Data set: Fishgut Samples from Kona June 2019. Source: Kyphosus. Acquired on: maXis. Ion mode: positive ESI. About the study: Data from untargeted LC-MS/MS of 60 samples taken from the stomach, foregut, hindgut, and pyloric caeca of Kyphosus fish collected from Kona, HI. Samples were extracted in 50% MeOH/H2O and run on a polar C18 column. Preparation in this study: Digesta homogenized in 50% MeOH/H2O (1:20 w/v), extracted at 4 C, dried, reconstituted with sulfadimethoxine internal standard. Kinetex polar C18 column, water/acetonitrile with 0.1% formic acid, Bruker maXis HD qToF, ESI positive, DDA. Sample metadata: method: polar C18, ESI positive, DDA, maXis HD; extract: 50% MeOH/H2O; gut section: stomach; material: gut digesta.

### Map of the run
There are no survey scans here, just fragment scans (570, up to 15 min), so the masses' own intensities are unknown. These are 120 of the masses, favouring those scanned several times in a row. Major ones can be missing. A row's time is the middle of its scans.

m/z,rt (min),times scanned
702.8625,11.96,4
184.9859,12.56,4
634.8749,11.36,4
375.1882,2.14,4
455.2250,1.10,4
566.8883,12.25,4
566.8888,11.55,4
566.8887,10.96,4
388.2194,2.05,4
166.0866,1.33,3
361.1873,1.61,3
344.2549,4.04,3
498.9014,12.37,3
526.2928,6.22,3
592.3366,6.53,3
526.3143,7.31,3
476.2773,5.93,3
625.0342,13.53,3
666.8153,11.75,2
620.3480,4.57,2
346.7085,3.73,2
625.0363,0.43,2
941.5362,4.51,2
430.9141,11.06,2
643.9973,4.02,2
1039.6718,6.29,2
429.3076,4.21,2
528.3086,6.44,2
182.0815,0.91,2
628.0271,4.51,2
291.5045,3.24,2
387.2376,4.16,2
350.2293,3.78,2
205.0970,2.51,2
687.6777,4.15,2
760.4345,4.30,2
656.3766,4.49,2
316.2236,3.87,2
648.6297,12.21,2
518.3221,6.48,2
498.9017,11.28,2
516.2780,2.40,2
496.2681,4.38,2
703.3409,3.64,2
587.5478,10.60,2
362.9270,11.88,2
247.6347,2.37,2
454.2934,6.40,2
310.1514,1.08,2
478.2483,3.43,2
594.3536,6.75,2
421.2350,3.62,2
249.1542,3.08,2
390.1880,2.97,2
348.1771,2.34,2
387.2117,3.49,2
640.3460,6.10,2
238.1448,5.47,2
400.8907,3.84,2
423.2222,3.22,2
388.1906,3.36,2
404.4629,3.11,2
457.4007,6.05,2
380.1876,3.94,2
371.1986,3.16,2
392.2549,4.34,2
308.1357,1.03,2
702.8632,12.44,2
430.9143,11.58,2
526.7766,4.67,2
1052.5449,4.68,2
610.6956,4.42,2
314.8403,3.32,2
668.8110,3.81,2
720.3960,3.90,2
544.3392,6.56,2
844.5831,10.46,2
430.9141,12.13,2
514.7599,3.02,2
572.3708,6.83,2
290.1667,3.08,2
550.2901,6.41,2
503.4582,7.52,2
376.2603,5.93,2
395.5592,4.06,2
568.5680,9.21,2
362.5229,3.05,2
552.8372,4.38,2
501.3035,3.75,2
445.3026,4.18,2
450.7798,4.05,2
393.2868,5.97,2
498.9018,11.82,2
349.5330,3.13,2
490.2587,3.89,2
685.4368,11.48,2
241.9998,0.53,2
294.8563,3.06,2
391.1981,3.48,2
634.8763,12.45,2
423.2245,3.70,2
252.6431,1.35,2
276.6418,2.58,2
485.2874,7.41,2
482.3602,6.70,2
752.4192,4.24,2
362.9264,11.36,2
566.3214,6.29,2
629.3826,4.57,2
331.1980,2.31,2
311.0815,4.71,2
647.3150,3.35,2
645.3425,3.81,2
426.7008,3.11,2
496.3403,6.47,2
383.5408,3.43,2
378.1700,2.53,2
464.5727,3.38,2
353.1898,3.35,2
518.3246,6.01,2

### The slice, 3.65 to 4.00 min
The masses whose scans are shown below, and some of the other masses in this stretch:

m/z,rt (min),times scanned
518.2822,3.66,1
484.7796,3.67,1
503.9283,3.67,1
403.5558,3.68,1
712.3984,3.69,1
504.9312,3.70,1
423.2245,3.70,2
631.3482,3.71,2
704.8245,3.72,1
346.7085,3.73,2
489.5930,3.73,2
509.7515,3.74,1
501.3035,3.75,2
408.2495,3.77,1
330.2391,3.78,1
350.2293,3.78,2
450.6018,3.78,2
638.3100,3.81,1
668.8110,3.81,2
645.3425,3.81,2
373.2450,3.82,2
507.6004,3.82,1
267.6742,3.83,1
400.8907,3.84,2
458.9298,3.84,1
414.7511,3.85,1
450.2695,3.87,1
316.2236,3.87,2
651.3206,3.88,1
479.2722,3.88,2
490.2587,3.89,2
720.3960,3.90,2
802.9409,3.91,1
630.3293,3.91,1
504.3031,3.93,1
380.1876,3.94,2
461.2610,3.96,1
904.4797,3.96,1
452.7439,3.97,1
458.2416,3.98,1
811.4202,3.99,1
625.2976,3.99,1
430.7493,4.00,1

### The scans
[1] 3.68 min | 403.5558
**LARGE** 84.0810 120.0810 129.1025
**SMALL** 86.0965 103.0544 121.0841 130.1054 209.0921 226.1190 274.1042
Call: By mass alone: 103.0544 C8H7+, 86.0965 C5H12N+, 84.0810 C5H10N+. Commonly read as 84.0810 (lysine or pipecolate immonium), though other structures fit.

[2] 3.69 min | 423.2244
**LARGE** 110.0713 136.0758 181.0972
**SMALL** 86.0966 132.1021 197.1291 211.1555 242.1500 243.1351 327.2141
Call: Tentatively Tyr-Gln-Ile, CCC(C)C(NC(=O)C(CCC(N)=O)NC(=O)C(N)Cc1ccc(O)cc1)C(=O)O or a related isomer (C20H30N4O6, [M+H]+).
Assigned peaks: 243.1351: C11H19N2O4+ (C9H12N2O2 lost); 242.1500: C11H20N3O3+ (C9H11NO3 lost); 211.1555: C10H19N4O+; 197.1291: C10H17N2O2+; 181.0972: C9H13N2O2+; 136.0758: C8H10NO+; 132.1021: C6H14NO2+; 110.0713: C5H8N3+; 86.0966: C5H12N+

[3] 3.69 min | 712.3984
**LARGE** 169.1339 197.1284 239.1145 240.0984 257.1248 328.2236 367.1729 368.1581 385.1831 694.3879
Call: C31H54N9O10+; most likely C31H53N9O10 as [M+H]+. No structure assigned.
Assigned peaks: 694.3879: C31H52N9O9+ (H2O lost); 239.1145: C10H15N4O3+; 197.1284: C10H17N2O2+; 169.1339: C9H17N2O+

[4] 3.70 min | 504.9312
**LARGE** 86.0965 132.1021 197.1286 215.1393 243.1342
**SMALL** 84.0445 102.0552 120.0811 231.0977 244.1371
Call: By mass alone: 132.1021 C6H14NO2+, 102.0552 C4H8NO2+, 86.0965 C5H12N+, 84.0445 C4H6NO+. Commonly read as 86.0965 (leucine or isoleucine immonium), 84.0445 (glutamate or glutamine fragment), though other structures fit.

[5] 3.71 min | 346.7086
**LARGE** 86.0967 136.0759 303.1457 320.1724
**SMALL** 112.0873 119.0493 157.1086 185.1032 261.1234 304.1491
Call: By mass alone: 136.0759 C8H10NO+, 86.0967 C5H12N+. Commonly read as 136.0759 (tyrosine immonium), 86.0967 (leucine or isoleucine immonium), though other structures fit.

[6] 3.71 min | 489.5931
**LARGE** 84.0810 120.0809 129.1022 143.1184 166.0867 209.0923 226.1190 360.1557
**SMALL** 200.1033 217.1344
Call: By mass alone: 143.1184 C7H15N2O+, 84.0810 C5H10N+. Commonly read as 84.0810 (lysine or pipecolate immonium), though other structures fit.

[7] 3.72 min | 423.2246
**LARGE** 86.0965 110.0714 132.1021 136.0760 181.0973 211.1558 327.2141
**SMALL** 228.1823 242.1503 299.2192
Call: Tentatively Tyr-Gln-Ile, CCC(C)C(NC(=O)C(CCC(N)=O)NC(=O)C(N)Cc1ccc(O)cc1)C(=O)O or a related isomer (C20H30N4O6, [M+H]+).
Assigned peaks: 327.2141: C16H29N3O4+•; 242.1503: C11H20N3O3+ (C9H11NO3 lost); 211.1558: C10H19N4O+; 181.0973: C9H13N2O2+; 136.0760: C8H10NO+; 132.1021: C6H14NO2+; 110.0714: C5H8N3+; 86.0965: C5H12N+

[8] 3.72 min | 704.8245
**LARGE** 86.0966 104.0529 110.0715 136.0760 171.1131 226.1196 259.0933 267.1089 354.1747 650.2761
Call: By mass alone: 136.0760 C8H10NO+, 86.0966 C5H12N+. Commonly read as 136.0760 (tyrosine immonium), 86.0966 (leucine or isoleucine immonium), though other structures fit.

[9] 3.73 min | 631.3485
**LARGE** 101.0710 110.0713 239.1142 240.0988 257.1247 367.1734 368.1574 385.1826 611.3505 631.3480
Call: By mass alone: 110.0713 C5H8N3+, 101.0710 C4H9N2O+. Commonly read as 110.0713 (histidine immonium), though other structures fit.

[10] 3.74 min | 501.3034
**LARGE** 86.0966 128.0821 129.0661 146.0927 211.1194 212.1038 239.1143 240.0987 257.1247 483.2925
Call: C22H41N6O7+; most likely C22H40N6O7 as [M+H]+. No structure assigned.
Assigned peaks: 483.2925: C22H39N6O6+ (H2O lost); 257.1247: C10H17N4O4+; 240.0987: C10H14N3O4+; 239.1143: C10H15N4O3+; 212.1038: C9H14N3O3+; 211.1194: C9H15N4O2+; 146.0927: C5H12N3O2+; 129.0661: C5H9N2O2+; 128.0821: C5H10N3O+; 86.0966: C5H12N+

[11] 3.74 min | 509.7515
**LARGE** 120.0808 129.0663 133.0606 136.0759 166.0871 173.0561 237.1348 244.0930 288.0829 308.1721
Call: By mass alone: 166.0871 C9H12NO2+.

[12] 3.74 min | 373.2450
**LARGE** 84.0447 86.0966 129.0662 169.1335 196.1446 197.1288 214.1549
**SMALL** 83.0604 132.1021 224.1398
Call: C17H33N4O5+; most likely C17H32N4O5 as [M+H]+. No structure assigned.
Candidates for C17H32N4O5 [M+H]+, with the chance of each: Gln-Ile-Leu, CCC(C)C(NC(=O)C(N)CCC(N)=O)C(=O)NC(CC(C)C)C(=O)O, p=13%; Gln-Leu-Leu, CC(C)CC(NC(=O)C(CC(C)C)NC(=O)C(N)CCC(N)=O)C(=O)O, p=12%; Gln-Leu-Ile, CCC(C)C(NC(=O)C(CC(C)C)NC(=O)C(N)CCC(N)=O)C(=O)O, p=8%; Gln-Ile-Ile, CCC(C)C(NC(=O)C(NC(=O)C(N)CCC(N)=O)C(C)CC)C(=O)O, p=6%; something else, p=61%
Assigned peaks: 224.1398: C11H18N3O2+ (C6H15NO3 lost); 214.1549: C10H20N3O2+ (C7H13NO3 lost); 197.1288: C10H17N2O2+ (C7H16N2O3 lost); 196.1446: C10H18N3O+ (C7H15NO4 lost); 169.1335: C9H17N2O+; 132.1021: C6H14NO2+; 129.0662: C5H9N2O2+; 86.0966: C5H12N+; 84.0447: C4H6NO+; 83.0604: C4H7N2+

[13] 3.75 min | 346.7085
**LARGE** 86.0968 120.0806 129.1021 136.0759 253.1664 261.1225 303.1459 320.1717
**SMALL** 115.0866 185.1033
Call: By mass alone: 115.0866 C5H11N2O+, 86.0968 C5H12N+. Commonly read as 86.0968 (leucine or isoleucine immonium), though other structures fit.

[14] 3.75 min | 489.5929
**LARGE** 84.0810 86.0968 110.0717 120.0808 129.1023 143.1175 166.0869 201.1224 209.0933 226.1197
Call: By mass alone: 86.0968 C5H12N+, 84.0810 C5H10N+. Commonly read as 86.0968 (leucine or isoleucine immonium), 84.0810 (lysine or pipecolate immonium), though other structures fit.

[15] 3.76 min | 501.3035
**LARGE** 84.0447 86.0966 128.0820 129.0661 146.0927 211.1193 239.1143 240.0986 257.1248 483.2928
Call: C22H41N6O7+; most likely C22H40N6O7 as [M+H]+. No structure assigned.
Assigned peaks: 483.2928: C22H39N6O6+ (H2O lost); 257.1248: C10H17N4O4+; 240.0986: C10H14N3O4+; 239.1143: C10H15N4O3+; 211.1193: C9H15N4O2+; 146.0927: C5H12N3O2+; 129.0661: C5H9N2O2+; 128.0820: C5H10N3O+; 86.0966: C5H12N+; 84.0447: C4H6NO+

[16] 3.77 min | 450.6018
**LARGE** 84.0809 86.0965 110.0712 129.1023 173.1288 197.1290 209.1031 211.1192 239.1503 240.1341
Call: By mass alone: 110.0712 C5H8N3+, 86.0965 C5H12N+, 84.0809 C5H10N+. Commonly read as 110.0712 (histidine immonium), 86.0965 (leucine or isoleucine immonium), 84.0809 (lysine or pipecolate immonium), though other structures fit.

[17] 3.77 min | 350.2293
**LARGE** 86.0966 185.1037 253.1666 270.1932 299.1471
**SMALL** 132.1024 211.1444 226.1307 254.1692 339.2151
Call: Best ion formula, uncertain: C15H32N3O6+. This ion alone may not settle the call.
Assigned peaks: 253.1666: C14H23NO3+•; 132.1024: C6H14NO2+; 86.0966: C5H12N+

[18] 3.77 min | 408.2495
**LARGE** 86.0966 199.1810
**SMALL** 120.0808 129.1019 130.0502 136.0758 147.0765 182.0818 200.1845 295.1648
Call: Tentatively Ile-Ile-Tyr, CCC(C)C(N)C(=O)NC(C(=O)NC(Cc1ccc(O)cc1)C(=O)O)C(C)CC or a related isomer (C21H33N3O5, [M+H]+).
Candidates for C21H33N3O5 [M+H]+, with the chance of each: Ile-Ile-Tyr, CCC(C)C(N)C(=O)NC(C(=O)NC(Cc1ccc(O)cc1)C(=O)O)C(C)CC, p=13%; Ile-Leu-Tyr, CCC(C)C(N)C(=O)NC(CC(C)C)C(=O)NC(Cc1ccc(O)cc1)C(=O)O, p=8%; Leu-Leu-Tyr, CC(C)CC(N)C(=O)NC(CC(C)C)C(=O)NC(Cc1ccc(O)cc1)C(=O)O, p=6%; Leu-Ile-Tyr, CCC(C)C(NC(=O)C(N)CC(C)C)C(=O)NC(Cc1ccc(O)cc1)C(=O)O, p=6%; something else, p=67%
Assigned peaks: 295.1648: C15H23N2O4+ (C6H11NO lost); 199.1810: C11H23N2O+; 182.0818: C9H12NO3+; 147.0765: C5H11N2O3+; 136.0758: C8H10NO+; 130.0502: C5H8NO3+; 86.0966: C5H12N+

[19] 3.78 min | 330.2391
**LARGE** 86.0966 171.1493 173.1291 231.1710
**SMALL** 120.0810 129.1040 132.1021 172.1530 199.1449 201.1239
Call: C16H32N3O4+; most likely C16H31N3O4 as [M+H]+. No structure assigned. A better scan would help confirm this.
Assigned peaks: 231.1710: C11H23N2O3+ (C5H9NO lost); 201.1239: C9H17N2O3+ (C7H15NO lost); 199.1449: C10H19N2O2+ (C6H13NO2 lost); 173.1291: C8H17N2O2+ (C8H15NO2 lost); 171.1493: C9H19N2O+ (C7H13NO3 lost); 132.1021: C6H14NO2+ (C10H18N2O2 lost); 86.0966: C5H12N+

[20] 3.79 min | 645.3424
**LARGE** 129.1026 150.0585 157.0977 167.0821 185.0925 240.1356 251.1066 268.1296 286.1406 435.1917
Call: Unknown.

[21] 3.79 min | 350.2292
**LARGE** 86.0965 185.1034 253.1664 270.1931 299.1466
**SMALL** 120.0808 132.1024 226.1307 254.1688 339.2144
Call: Best ion formula, uncertain: C15H32N3O6+. This ion alone may not settle the call.
Assigned peaks: 253.1664: C14H23NO3+•; 132.1024: C6H14NO2+; 86.0965: C5H12N+

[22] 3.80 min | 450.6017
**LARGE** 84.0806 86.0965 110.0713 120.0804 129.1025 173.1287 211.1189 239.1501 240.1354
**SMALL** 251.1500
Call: By mass alone: 110.0713 C5H8N3+, 86.0965 C5H12N+, 84.0806 C5H10N+. Commonly read as 110.0713 (histidine immonium), 86.0965 (leucine or isoleucine immonium), 84.0806 (lysine or pipecolate immonium), though other structures fit.

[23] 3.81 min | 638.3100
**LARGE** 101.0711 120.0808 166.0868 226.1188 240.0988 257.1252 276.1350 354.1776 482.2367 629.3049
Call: By mass alone: 101.0711 C4H9N2O+.

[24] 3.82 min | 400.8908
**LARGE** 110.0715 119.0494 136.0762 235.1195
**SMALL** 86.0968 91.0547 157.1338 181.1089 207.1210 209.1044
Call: By mass alone: 157.1338 C8H17N2O+, 136.0762 C8H10NO+, 91.0547 C7H7+, 86.0968 C5H12N+. Commonly read as 136.0762 (tyrosine immonium), 91.0547 (benzyl or tropylium), though other structures fit.

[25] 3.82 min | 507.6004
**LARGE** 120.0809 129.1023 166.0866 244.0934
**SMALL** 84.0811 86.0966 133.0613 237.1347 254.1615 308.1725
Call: By mass alone: 86.0966 C5H12N+, 84.0811 C5H10N+. Commonly read as 84.0811 (lysine or pipecolate immonium), though other structures fit.

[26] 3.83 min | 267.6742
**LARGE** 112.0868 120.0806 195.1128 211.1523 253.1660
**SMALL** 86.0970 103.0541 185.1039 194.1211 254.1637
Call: No confident match or formula.

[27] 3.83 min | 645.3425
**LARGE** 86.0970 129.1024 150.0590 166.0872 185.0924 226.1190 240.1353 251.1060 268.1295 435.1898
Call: By mass alone: 166.0872 C9H12NO2+, 86.0970 C5H12N+. Commonly read as 86.0970 (leucine or isoleucine immonium), though other structures fit.

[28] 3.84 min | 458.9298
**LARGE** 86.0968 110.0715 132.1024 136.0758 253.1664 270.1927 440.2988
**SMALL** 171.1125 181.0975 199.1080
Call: By mass alone: 132.1024 C6H14NO2+, 86.0968 C5H12N+. Commonly read as 86.0968 (leucine or isoleucine immonium), though other structures fit.

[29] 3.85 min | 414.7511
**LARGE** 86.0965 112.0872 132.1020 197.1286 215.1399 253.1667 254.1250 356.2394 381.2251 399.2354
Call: By mass alone: 86.0965 C5H12N+. Commonly read as 86.0965 (leucine or isoleucine immonium), though other structures fit.

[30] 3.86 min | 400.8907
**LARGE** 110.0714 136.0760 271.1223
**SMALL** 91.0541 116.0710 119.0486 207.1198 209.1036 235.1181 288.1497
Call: By mass alone: 136.0760 C8H10NO+, 116.0710 C5H10NO2+, 91.0541 C7H7+. Commonly read as 136.0760 (tyrosine immonium), though other structures fit.

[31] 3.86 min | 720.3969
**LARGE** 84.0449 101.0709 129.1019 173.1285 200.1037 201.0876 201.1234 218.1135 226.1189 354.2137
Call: By mass alone: 101.0709 C4H9N2O+, 84.0449 C4H6NO+. Commonly read as 84.0449 (glutamate or glutamine fragment), though other structures fit.

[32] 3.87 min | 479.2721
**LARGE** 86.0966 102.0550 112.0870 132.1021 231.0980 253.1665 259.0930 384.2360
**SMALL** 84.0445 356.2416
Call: By mass alone: 102.0550 C4H8NO2+, 86.0966 C5H12N+, 84.0445 C4H6NO+. Commonly read as 86.0966 (leucine or isoleucine immonium), 84.0445 (glutamate or glutamine fragment), though other structures fit.

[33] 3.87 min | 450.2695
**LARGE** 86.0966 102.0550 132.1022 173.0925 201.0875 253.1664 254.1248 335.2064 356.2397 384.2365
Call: By mass alone: 132.1022 C6H14NO2+, 102.0550 C4H8NO2+, 86.0966 C5H12N+. Commonly read as 86.0966 (leucine or isoleucine immonium), though other structures fit.

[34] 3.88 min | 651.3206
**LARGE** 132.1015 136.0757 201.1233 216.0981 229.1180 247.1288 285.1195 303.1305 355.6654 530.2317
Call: Unassigned.

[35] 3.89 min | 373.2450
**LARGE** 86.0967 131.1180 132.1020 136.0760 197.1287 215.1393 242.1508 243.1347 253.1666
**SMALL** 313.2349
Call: C17H33N4O5+; most likely C17H32N4O5 as [M+H]+. No structure assigned.
Candidates for C17H32N4O5 [M+H]+, with the chance of each: Leu-Gln-Leu, CC(C)CC(N)C(=O)NC(CCC(N)=O)C(=O)NC(CC(C)C)C(=O)O, p=14%; Ile-Gln-Ile, CCC(C)C(N)C(=O)NC(CCC(N)=O)C(=O)NC(C(=O)O)C(C)CC, p=9%; Ile-Gln-Leu, CCC(C)C(N)C(=O)NC(CCC(N)=O)C(=O)NC(CC(C)C)C(=O)O, p=8%; Gln-Ile-Leu, CCC(C)C(NC(=O)C(N)CCC(N)=O)C(=O)NC(CC(C)C)C(=O)O, p=7%; something else, p=62%
Assigned peaks: 253.1666: C12H21N4O2+ (C5H12O3 lost); 243.1347: C11H19N2O4+ (C6H14N2O lost); 242.1508: C11H20N3O3+ (C6H13NO2 lost); 215.1393: C10H19N2O3+ (C7H14N2O2 lost); 197.1287: C10H17N2O2+ (C7H16N2O3 lost); 136.0760: C8H10NO+; 132.1020: C6H14NO2+; 131.1180: C6H15N2O+; 86.0967: C5H12N+

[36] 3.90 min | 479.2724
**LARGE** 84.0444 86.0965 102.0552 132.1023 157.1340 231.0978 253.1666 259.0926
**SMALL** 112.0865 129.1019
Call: Best ion formula, uncertain: C20H39N4O9+. This ion alone may not settle the call.
Assigned peaks: 259.0926: C10H15N2O6+; 253.1666: C12H21N4O2+; 231.0978: C9H15N2O5+; 157.1340: C8H17N2O+; 132.1023: C6H14NO2+; 112.0865: C5H10N3+; 102.0552: C4H8NO2+; 86.0965: C5H12N+; 84.0444: C4H6NO+

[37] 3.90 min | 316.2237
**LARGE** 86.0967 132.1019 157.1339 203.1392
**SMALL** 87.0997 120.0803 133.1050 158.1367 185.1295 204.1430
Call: C15H30N3O4+; most likely C15H29N3O4 as [M+H]+. No structure assigned.
Candidates for C15H29N3O4 [M+H]+, with the chance of each: Leu-Ala-Leu, CC(C)CC(N)C(=O)NC(C)C(=O)NC(CC(C)C)C(=O)O, p=13%; something else, p=87%
Assigned peaks: 203.1392: C9H19N2O3+ (C6H11NO lost); 185.1295: C9H17N2O2+ (C6H13NO2 lost); 157.1339: C8H17N2O+ (C7H13NO3 lost); 132.1019: C6H14NO2+ (C9H16N2O2 lost); 86.0967: C5H12N+

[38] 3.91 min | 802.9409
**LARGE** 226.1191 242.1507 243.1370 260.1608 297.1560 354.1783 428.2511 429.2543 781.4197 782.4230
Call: No confident match or formula.

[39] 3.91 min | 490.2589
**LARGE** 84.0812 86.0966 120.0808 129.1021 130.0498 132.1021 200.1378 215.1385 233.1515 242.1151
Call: By mass alone: 130.0498 C5H8NO3+, 86.0966 C5H12N+, 84.0812 C5H10N+. Commonly read as 86.0966 (leucine or isoleucine immonium), 84.0812 (lysine or pipecolate immonium), though other structures fit.

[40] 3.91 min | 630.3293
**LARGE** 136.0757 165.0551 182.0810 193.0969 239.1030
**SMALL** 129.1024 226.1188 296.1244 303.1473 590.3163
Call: Unknown.

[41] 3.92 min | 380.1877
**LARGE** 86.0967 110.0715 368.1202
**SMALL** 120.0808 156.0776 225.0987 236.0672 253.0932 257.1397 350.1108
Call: By mass alone: 86.0967 C5H12N+. Commonly read as 86.0967 (leucine or isoleucine immonium), though other structures fit.

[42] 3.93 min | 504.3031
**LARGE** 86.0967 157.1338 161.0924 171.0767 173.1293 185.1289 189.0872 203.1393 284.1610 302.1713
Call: C22H42N5O8+; most likely C22H41N5O8 as [M+H]+. No structure assigned. Likely class: Carboxylic acids and derivatives.
Candidates for C22H41N5O8 [M+H]+, with the chance of each: CC(C)CC(NC(=O)C(C)NC(=O)C(CC(C)C)NC(=O)C(CO)NC(=O)C(N)C(C)O)C(=O)O (in silico), p=10%; something else, p=90%
Assigned peaks: 302.1713: C13H24N3O5+; 284.1610: C13H22N3O4+; 203.1393: C9H19N2O3+; 189.0872: C7H13N2O4+; 185.1289: C9H17N2O2+; 173.1293: C8H17N2O2+; 171.0767: C7H11N2O3+; 161.0924: C6H13N2O3+; 157.1338: C8H17N2O+; 86.0967: C5H12N+

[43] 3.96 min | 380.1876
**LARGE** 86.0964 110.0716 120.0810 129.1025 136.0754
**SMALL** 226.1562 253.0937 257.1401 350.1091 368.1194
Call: By mass alone: 86.0964 C5H12N+. Commonly read as 86.0964 (leucine or isoleucine immonium), though other structures fit.

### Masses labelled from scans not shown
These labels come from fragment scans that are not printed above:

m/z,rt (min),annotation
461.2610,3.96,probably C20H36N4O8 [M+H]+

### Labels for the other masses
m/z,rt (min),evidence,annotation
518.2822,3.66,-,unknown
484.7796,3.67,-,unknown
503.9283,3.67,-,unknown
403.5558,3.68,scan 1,unknown
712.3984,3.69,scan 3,probably C31H53N9O10 [M+H]+
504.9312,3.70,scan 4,unknown
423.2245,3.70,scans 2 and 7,"tentatively Tyr-Gln-Ile or an isomer, C20H30N4O6 [M+H]+"
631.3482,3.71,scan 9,unknown
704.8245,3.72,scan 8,unknown
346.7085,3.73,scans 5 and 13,unknown
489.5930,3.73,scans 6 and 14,unknown
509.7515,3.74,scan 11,unknown
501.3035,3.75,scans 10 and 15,probably C22H40N6O7 [M+H]+
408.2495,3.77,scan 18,"tentatively Ile-Ile-Tyr or an isomer, C21H33N3O5 [M+H]+"
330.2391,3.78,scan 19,probably C16H31N3O4 [M+H]+
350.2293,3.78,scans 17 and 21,tentatively C15H32N3O6+
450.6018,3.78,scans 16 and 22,unknown
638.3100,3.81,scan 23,unknown
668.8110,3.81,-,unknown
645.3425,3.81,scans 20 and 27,unknown
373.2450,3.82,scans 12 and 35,probably C17H32N4O5 [M+H]+
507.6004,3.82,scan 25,unknown
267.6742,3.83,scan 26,unknown
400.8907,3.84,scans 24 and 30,unknown
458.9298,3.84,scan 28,unknown
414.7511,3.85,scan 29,unknown
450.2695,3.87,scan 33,unknown
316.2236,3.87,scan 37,probably C15H29N3O4 [M+H]+
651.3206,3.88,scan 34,unknown
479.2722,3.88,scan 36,tentatively C20H39N4O9+
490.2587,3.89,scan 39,unknown
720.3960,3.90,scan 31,unknown
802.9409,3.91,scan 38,unknown
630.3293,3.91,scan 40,unknown
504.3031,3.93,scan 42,probably C22H41N5O8 [M+H]+
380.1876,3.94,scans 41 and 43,unknown
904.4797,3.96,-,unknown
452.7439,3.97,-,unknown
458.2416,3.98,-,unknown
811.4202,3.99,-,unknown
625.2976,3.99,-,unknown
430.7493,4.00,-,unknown